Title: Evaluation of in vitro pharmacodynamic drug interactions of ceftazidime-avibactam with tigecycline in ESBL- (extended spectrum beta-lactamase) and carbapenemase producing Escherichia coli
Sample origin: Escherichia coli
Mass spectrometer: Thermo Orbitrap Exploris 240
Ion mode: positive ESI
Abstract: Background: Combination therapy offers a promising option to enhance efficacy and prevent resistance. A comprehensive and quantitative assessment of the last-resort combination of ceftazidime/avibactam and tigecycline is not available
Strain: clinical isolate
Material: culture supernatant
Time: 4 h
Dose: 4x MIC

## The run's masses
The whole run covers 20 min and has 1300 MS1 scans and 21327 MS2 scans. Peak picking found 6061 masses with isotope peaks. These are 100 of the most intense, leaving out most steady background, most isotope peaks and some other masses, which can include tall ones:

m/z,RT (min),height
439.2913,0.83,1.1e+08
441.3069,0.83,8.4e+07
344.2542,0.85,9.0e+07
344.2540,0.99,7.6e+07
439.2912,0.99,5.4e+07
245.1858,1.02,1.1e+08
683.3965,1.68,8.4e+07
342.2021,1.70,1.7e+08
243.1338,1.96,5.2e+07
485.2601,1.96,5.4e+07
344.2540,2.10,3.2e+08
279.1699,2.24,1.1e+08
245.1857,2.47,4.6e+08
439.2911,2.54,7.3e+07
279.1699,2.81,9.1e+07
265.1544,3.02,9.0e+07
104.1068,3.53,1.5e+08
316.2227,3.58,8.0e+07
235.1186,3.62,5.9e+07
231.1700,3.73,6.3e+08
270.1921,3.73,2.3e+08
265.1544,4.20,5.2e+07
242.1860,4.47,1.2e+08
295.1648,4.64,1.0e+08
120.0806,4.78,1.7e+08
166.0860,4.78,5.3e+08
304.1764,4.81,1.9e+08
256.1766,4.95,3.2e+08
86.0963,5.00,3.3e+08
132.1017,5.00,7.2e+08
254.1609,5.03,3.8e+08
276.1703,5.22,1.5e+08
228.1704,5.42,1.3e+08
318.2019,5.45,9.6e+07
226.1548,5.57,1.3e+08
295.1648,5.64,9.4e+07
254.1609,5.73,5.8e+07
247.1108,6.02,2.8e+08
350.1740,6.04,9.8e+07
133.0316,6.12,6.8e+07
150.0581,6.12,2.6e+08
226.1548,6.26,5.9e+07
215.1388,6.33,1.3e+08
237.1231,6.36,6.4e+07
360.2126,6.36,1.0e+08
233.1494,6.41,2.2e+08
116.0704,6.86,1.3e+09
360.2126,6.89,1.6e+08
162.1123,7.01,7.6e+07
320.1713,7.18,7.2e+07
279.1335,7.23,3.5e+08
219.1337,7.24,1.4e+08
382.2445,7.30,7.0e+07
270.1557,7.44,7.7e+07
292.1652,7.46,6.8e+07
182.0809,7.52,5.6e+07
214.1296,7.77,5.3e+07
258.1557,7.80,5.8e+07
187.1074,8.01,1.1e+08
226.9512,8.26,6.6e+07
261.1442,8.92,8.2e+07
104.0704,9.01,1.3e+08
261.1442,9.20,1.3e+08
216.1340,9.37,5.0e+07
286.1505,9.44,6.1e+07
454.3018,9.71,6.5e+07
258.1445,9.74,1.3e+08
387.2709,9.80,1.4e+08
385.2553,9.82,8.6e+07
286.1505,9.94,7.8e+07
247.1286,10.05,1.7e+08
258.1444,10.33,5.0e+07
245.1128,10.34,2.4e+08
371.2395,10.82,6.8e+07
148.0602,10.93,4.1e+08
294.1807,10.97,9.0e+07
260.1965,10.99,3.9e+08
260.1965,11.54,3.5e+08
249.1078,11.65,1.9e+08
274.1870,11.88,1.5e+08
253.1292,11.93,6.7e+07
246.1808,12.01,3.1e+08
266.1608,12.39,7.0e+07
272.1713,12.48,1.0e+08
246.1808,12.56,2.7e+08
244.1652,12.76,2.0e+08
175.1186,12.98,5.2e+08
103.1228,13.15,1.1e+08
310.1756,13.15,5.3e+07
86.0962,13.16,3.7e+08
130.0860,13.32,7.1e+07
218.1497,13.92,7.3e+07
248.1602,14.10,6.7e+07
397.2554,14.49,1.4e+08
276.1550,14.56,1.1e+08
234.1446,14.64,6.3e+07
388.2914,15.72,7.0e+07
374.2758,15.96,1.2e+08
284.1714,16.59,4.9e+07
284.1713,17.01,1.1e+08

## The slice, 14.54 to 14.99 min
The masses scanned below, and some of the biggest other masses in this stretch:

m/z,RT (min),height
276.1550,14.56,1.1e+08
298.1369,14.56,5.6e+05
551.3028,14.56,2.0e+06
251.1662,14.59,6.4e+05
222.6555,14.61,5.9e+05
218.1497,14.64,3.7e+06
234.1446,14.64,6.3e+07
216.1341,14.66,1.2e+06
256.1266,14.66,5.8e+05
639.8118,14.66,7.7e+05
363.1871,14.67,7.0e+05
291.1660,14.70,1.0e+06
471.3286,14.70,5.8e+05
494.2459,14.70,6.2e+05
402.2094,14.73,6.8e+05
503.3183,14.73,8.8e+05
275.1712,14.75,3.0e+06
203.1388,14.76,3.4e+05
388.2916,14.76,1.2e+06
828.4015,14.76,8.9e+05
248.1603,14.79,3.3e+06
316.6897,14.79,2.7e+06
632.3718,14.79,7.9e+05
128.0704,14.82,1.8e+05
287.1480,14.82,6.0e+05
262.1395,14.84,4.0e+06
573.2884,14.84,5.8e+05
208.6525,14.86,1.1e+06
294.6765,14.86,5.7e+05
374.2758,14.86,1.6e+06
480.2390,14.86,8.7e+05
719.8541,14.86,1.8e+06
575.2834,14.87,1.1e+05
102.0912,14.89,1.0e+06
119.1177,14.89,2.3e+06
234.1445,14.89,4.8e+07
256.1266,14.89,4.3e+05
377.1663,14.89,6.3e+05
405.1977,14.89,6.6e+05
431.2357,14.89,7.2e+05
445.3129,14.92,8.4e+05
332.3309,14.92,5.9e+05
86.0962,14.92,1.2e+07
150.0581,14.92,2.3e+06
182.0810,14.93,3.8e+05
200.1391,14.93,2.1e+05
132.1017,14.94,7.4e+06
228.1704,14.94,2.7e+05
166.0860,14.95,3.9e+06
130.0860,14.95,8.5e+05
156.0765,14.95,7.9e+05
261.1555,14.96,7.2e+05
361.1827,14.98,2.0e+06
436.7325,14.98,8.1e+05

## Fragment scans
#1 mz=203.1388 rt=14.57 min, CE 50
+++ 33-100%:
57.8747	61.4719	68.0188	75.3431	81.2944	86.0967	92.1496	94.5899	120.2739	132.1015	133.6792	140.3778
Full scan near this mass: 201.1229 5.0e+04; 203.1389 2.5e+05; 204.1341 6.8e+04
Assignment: Likely formula C9H18N2O3 ([M+H]+, ion C9H19N2O3+). Some main peaks are unassigned, so the spectrum may be mixed.

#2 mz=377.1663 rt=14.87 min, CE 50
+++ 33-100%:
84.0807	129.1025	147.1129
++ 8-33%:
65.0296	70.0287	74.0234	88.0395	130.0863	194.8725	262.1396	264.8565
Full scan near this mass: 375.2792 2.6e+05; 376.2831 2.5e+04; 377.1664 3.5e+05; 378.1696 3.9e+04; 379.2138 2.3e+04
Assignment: Likely formula C14H24N4O8 ([M+H]+, ion C14H25N4O8+).
Peak formulas, by exact mass:
  m/z 70.0287 C3H4NO+
  m/z 74.0234 C2H4NO2+
  m/z 84.0807 C5H10N+
  m/z 88.0395 C3H6NO2+
  m/z 129.1025 C6H13N2O+
  m/z 130.0863 C6H12NO2+
  m/z 147.1129 C6H15N2O2+
  m/z 262.1396 C10H20N3O5+

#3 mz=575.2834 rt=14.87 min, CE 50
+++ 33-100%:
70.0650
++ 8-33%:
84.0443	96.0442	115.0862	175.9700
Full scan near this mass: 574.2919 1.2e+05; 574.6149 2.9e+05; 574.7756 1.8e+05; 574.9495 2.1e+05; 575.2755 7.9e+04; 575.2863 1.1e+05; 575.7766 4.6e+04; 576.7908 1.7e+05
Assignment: Small ions: 115.0862 C5H11N2O+, 96.0442 C5H6NO+, 84.0443 C4H6NO+, 70.0650 C4H8N+. The spectrum may be mixed.

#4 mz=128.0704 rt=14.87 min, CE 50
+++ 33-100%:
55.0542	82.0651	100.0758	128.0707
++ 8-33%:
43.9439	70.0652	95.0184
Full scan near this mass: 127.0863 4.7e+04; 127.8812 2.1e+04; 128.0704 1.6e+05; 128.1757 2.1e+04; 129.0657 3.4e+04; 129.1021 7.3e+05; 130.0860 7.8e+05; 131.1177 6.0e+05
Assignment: Ion formula C6H10NO2+; adduct and structure open.
Peak formulas, by exact mass:
  m/z 55.0542 C4H7+ (C2H3NO2 lost)
  m/z 70.0652 C4H8N+ (C2H2O2 lost)
  m/z 82.0651 C5H8N+ (CH2O2 lost)
  m/z 100.0758 C5H10NO+ (CO lost)
  m/z 128.0707 precursor

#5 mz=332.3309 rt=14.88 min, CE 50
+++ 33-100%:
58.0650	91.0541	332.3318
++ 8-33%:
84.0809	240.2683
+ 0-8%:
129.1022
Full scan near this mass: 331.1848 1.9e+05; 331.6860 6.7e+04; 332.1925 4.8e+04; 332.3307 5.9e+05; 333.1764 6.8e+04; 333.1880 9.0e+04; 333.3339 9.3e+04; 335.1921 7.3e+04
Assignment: Ion formula C23H42N+; adduct and structure open.
Peak formulas, by exact mass:
  m/z 58.0650 C3H8N+
  m/z 84.0809 C5H10N+
  m/z 91.0541 C7H7+
  m/z 240.2683 C16H34N+ (C7H8 lost)
  m/z 332.3318 precursor

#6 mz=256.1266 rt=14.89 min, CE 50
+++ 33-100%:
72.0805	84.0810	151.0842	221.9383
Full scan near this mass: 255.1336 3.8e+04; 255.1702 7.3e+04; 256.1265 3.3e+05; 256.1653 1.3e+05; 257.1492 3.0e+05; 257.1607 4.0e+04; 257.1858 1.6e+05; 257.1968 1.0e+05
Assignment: Tentatively Lysyl-serine, NCCCCC(N)C(=O)NC(CO)C(=O)O or a related isomer (C9H19N3O4, [M+Na]+). Another ion of the same compound would help confirm this.
Peak formulas, by exact mass:
  m/z 72.0805 C4H10N+
  m/z 84.0810 C5H10N+
  m/z 151.0842 C6H12N2NaO+

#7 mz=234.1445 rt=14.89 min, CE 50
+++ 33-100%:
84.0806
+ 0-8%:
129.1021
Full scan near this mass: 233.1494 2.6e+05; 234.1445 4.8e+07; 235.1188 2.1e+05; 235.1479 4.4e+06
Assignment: Appears at about the same time as scan 6, and together they fit one molecule, C9H19N3O4, as [M+Na]+ there and [M+H]+ here. So this ion is probably C9H20N3O4+.
Structure candidates for C9H19N3O4 [M+H]+, most likely first:
  Seryl-lysine, NCCCCC(NC(=O)C(N)CO)C(=O)O 0.33
  Lysyl-serine, NCCCCC(N)C(=O)NC(CO)C(=O)O 0.05
  something else 0.62
Peak formulas, by exact mass:
  m/z 84.0806 C5H10N+
  m/z 129.1021 C6H13N2O+

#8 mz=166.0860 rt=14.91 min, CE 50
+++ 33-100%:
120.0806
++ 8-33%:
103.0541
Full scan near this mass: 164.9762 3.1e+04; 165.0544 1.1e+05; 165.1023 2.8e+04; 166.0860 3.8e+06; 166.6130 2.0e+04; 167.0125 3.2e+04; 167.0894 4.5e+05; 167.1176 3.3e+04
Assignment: C9H11NO2, seen as [M+H]+. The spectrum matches Phenylalanine, NC(Cc1ccccc1)C(=O)O (MSI level 2).
Peak formulas, by exact mass:
  m/z 103.0541 C8H7+ (CH5NO2 lost)
  m/z 120.0806 C8H10N+ (CH2O2 lost)

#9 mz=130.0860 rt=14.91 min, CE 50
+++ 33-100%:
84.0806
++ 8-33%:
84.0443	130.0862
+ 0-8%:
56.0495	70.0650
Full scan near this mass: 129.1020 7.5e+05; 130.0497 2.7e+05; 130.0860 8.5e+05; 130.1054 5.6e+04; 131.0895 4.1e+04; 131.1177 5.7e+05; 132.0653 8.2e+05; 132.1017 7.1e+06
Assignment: Ion formula C6H12NO2+; adduct and structure open. Class: Carboxylic acids and derivatives. May be an in-source fragment.
Peak formulas, by exact mass:
  m/z 56.0495 C3H6N+ (C3H6O2 lost)
  m/z 70.0650 C4H8N+ (C2H4O2 lost)
  m/z 84.0443 C4H6NO+ (C2H6O lost)
  m/z 84.0806 C5H10N+ (CH2O2 lost)
  m/z 130.0862 precursor

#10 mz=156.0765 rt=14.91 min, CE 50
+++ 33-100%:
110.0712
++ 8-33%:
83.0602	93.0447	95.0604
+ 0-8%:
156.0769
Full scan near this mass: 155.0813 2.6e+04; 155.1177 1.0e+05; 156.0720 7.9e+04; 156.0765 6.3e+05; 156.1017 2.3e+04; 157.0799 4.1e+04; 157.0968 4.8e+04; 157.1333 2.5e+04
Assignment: Ion formula C6H10N3O2+; adduct and structure open.
Peak formulas, by exact mass:
  m/z 83.0602 C4H7N2+ (C2H3NO2 lost)
  m/z 93.0447 C5H5N2+ (CH5NO2 lost)
  m/z 95.0604 C5H7N2+ (CH3NO2 lost)
  m/z 110.0712 C5H8N3+ (CH2O2 lost)
  m/z 156.0769 precursor

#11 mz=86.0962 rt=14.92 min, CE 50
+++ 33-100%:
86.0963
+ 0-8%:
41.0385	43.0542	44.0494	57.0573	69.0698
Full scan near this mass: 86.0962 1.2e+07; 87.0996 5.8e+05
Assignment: Ion formula C5H12N+; adduct and structure open. May be an in-source fragment.
Peak formulas, by exact mass:
  m/z 41.0385 C3H5+ (C2H7N lost)
  m/z 43.0542 C3H7+ (C2H5N lost)
  m/z 44.0494 C2H6N+ (C3H6 lost)
  m/z 69.0698 C5H9+ (NH3 lost)
  m/z 86.0963 precursor

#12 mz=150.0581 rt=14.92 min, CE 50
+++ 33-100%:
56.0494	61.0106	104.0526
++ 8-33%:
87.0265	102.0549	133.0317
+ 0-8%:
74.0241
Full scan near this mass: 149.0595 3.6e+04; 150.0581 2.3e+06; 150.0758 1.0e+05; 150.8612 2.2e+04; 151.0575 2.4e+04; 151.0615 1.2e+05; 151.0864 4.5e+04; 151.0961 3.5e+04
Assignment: Level 2: Methionine | C5H11NO2S | [M+H]+ | CSCCC(N)C(=O)O.
Peak formulas, by exact mass:
  m/z 56.0494 C3H6N+ (C2H6O2S lost)
  m/z 61.0106 C2H5S+ (C3H7NO2 lost)
  m/z 74.0241 C2H4NO2+ (C3H8S lost)
  m/z 87.0265 C4H7S+ (CH5NO2 lost)
  m/z 102.0549 C4H8NO2+ (CH4S lost)
  m/z 104.0526 C4H10NS+ (CH2O2 lost)
  m/z 133.0317 C5H9O2S+ (NH3 lost)

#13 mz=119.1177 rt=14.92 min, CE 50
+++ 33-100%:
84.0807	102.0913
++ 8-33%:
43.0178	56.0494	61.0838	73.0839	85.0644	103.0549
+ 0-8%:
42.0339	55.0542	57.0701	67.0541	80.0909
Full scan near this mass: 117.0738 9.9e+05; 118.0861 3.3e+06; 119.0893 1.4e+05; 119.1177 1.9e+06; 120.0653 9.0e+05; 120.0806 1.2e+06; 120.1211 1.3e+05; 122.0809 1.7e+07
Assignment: Likely formula C5H14N2O ([M+H]+, ion C5H15N2O+).
Structure candidates for C5H14N2O [M+H]+, most likely first:
  3-Hydroxycadaverine, NCCC(O)CCN 0.10
  1,4-diaminopentan-3-ol, CC(N)C(O)CCN 0.04
  something else 0.86
Peak formulas, by exact mass:
  m/z 42.0339 C2H4N+
  m/z 43.0178 C2H3O+
  m/z 55.0542 C4H7+
  m/z 56.0494 C3H6N+
  m/z 57.0701 C4H9+ (CH6N2O lost)
  m/z 84.0807 C5H10N+ (H2O + NH3 lost)
  m/z 102.0913 C5H12NO+ (NH3 lost)

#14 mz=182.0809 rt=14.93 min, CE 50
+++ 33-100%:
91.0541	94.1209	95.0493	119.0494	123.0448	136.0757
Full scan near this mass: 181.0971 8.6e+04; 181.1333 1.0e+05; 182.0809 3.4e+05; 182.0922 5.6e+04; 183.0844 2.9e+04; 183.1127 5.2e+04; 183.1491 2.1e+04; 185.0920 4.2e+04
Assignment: Tyrosine, C9H11NO3, [M+H]+, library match (level 2). SMILES NC(Cc1ccc(O)cc1)C(=O)O.
Peak formulas, by exact mass:
  m/z 91.0541 C7H7+ benzyl/tropylium
  m/z 95.0493 C6H7O+ (piece *c1ccc(O)cc1)
  m/z 119.0494 C8H7O+ (CH5NO2 lost)
  m/z 123.0448 C7H7O2+ (C2H5NO lost)
  m/z 136.0757 C8H10NO+ tyrosine immonium

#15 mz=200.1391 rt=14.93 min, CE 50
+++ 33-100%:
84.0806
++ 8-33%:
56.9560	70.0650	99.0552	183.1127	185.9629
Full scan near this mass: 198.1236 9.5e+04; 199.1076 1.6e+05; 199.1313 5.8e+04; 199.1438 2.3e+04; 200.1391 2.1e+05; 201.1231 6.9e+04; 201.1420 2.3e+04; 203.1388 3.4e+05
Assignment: Ion formula C9H18N3O2+; adduct and structure open.
Peak formulas, by exact mass:
  m/z 70.0650 C4H8N+
  m/z 84.0806 C5H10N+
  m/z 99.0552 C4H7N2O+
  m/z 183.1127 C9H15N2O2+ (NH3 lost)

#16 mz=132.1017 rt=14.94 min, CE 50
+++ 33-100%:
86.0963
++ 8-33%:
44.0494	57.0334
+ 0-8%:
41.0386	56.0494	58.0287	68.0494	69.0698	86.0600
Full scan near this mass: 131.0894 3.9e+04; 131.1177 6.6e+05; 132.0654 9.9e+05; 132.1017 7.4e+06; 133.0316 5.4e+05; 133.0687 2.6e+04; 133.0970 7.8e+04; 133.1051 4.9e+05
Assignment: Tentative: Leucine (C6H13NO2, [M+H]+), CC(C)CC(N)C(=O)O, or a close isomer. Could also be Norleucine (CCCCC(N)C(=O)O).
Peak formulas, by exact mass:
  m/z 41.0386 C3H5+ (C3H9NO2 lost)
  m/z 44.0494 C2H6N+ (C4H8O2 lost)
  m/z 69.0698 C5H9+ (CH5NO2 lost)
  m/z 86.0963 C5H12N+ (CH2O2 lost)

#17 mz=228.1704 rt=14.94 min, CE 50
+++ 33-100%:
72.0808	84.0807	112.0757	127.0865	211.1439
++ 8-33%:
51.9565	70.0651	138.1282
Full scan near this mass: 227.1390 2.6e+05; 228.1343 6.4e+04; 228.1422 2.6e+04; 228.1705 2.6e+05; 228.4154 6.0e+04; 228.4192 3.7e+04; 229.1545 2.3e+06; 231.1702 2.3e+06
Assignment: Ion formula C11H22N3O2+; adduct and structure open.
Peak formulas, by exact mass:
  m/z 70.0651 C4H8N+
  m/z 72.0808 C4H10N+
  m/z 84.0807 C5H10N+
  m/z 112.0757 C6H10NO+
  m/z 127.0865 C6H11N2O+
  m/z 138.1282 C9H16N+ (C2H6N2O2 lost)
  m/z 211.1439 C11H19N2O2+ (NH3 lost)

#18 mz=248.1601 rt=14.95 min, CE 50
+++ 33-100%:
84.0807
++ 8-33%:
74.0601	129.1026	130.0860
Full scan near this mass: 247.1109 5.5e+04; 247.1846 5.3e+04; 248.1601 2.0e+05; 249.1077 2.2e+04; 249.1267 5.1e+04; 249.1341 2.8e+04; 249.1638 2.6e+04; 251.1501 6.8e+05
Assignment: Likely formula C10H21N3O4 ([M+H]+, ion C10H22N3O4+).
Structure candidates for C10H21N3O4 [M+H]+, most likely first:
  Thr-Lys, CC(O)C(N)C(=O)NC(CCCCN)C(=O)O 0.15
  something else 0.85
Peak formulas, by exact mass:
  m/z 74.0601 C3H8NO+
  m/z 84.0807 C5H10N+
  m/z 129.1026 C6H13N2O+
  m/z 130.0860 C6H12NO2+

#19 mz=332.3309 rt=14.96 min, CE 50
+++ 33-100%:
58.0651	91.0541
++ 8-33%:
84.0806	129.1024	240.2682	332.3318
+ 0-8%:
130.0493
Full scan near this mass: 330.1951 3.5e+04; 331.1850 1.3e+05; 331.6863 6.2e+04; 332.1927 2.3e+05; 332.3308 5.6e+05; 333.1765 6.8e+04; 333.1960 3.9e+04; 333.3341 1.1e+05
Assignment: Benzyl-dimethyl-tetradecylammonium, CCCCCCCCCCCCCC[N+](C)(C)Cc1ccccc1 or a close isomer (C23H42N, [M]+).
Peak formulas, by exact mass:
  m/z 58.0651 C3H8N+
  m/z 84.0806 C5H10N+
  m/z 91.0541 C7H7+
  m/z 240.2682 C16H34N+ (C7H8 lost)
  m/z 332.3318 precursor

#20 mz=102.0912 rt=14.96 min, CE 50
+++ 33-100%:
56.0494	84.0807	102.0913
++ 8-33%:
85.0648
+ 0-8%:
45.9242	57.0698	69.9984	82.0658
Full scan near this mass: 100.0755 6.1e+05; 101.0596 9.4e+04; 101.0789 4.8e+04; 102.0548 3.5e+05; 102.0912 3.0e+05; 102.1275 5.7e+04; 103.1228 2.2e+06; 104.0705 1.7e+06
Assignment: Comes out with scan 13, and together they fit one molecule, C5H14N2O, as [M+H]+ there and [M+H-NH3]+ here. The ion is then C5H12NO+.
Peak formulas, by exact mass:
  m/z 56.0494 C3H6N+ (C2H6O lost)
  m/z 57.0698 C4H9+ (CH3NO lost)
  m/z 84.0807 C5H10N+ (H2O lost)
  m/z 85.0648 C5H9O+ (NH3 lost)
  m/z 102.0913 precursor

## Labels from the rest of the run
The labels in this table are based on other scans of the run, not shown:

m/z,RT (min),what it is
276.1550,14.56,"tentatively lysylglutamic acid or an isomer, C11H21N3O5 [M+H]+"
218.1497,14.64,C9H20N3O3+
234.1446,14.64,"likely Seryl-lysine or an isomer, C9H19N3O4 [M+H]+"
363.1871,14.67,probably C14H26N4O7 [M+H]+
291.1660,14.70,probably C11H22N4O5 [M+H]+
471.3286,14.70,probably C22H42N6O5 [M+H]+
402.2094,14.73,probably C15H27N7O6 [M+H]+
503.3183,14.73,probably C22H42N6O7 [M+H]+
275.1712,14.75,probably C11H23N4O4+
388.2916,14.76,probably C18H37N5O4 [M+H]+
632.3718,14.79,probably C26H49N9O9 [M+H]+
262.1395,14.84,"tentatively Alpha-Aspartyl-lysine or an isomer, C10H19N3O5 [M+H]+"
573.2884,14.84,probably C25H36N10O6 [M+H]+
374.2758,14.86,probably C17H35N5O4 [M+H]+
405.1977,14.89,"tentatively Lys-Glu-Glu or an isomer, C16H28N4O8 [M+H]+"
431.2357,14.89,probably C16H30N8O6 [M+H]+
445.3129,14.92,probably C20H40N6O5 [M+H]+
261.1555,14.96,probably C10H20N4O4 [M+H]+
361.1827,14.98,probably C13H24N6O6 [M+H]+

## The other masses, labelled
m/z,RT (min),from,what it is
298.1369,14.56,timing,probably [M+Na]+ of the molecule that gives 276.1550 (tentatively lysylglutamic acid or an isomer)
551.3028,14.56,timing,probably [2M+H]+ of the molecule that gives 276.1550 (tentatively lysylglutamic acid or an isomer)
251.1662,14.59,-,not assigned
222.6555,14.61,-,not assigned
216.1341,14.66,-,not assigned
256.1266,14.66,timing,probably [M+Na]+ of the molecule that gives 234.1446 (likely Seryl-lysine or an isomer)
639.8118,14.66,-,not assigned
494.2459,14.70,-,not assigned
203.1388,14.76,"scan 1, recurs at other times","probably C9H18N2O3 [M+H]+ (the spectrum may be mixed) (perhaps background, or a peak's tail)"
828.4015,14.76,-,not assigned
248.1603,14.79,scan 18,probably C10H21N3O4 [M+H]+
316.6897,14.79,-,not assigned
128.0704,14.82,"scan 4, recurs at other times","C6H10NO2+ (perhaps background, or a peak's tail)"
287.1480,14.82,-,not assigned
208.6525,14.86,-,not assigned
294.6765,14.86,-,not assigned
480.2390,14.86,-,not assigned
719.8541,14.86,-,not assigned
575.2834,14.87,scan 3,not assigned
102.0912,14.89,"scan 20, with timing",probably [M+H-NH3]+ of the molecule that gives 119.1177 (C5H14N2O)
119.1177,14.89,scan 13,probably C5H14N2O [M+H]+
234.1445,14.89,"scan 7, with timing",probably [M+H]+ of the molecule that gives 256.1266 (tentatively Lysyl-serine or an isomer)
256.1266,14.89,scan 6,"tentatively Lysyl-serine or an isomer, C9H19N3O4 [M+Na]+"
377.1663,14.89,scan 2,probably C14H24N4O8 [M+H]+
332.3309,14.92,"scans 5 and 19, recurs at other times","Benzyl-dimethyl-tetradecylammonium or an isomer, C23H42N [M]+, usually a lab contaminant (perhaps background, or a peak's tail)"
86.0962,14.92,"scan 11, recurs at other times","C5H12N+ (perhaps background, or a peak's tail)"
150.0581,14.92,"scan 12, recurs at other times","putatively Methionine, C5H11NO2S [M+H]+ (perhaps background, or a peak's tail)"
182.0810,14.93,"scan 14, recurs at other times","putatively Tyrosine, C9H11NO3 [M+H]+ (perhaps background, or a peak's tail)"
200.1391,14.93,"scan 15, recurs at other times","C9H18N3O2+ (perhaps background, or a peak's tail)"
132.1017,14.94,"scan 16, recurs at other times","tentatively Leucine or an isomer, C6H13NO2 [M+H]+ (perhaps background, or a peak's tail)"
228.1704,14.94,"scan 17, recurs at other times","C11H22N3O2+ (perhaps background, or a peak's tail)"
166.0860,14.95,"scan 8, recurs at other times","putatively Phenylalanine, C9H11NO2 [M+H]+ (perhaps background, or a peak's tail)"
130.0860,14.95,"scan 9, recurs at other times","C6H12NO2+ (perhaps background, or a peak's tail)"
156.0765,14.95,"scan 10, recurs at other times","C6H10N3O2+ (perhaps background, or a peak's tail)"
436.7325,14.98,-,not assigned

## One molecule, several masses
- At 14.56 min, 3 masses probably come from one molecule, tentatively lysylglutamic acid or an isomer (C11H21N3O5): 276.1550 [M+H]+, 298.1369 [M+Na]+ and 551.3028 [2M+H]+.
- At 14.64 min, 2 masses probably come from one molecule, likely Seryl-lysine or an isomer (C9H19N3O4): 234.1446 [M+H]+ and 256.1266 [M+Na]+.
- At 14.89 min, 2 masses probably come from one molecule, tentatively Lysyl-serine or an isomer (C9H19N3O4): 256.1266 [M+Na]+ and 234.1445 [M+H]+.
- At 14.89 min, 2 masses probably come from one molecule, C5H14N2O: 119.1177 [M+H]+ and 102.0912 [M+H-NH3]+.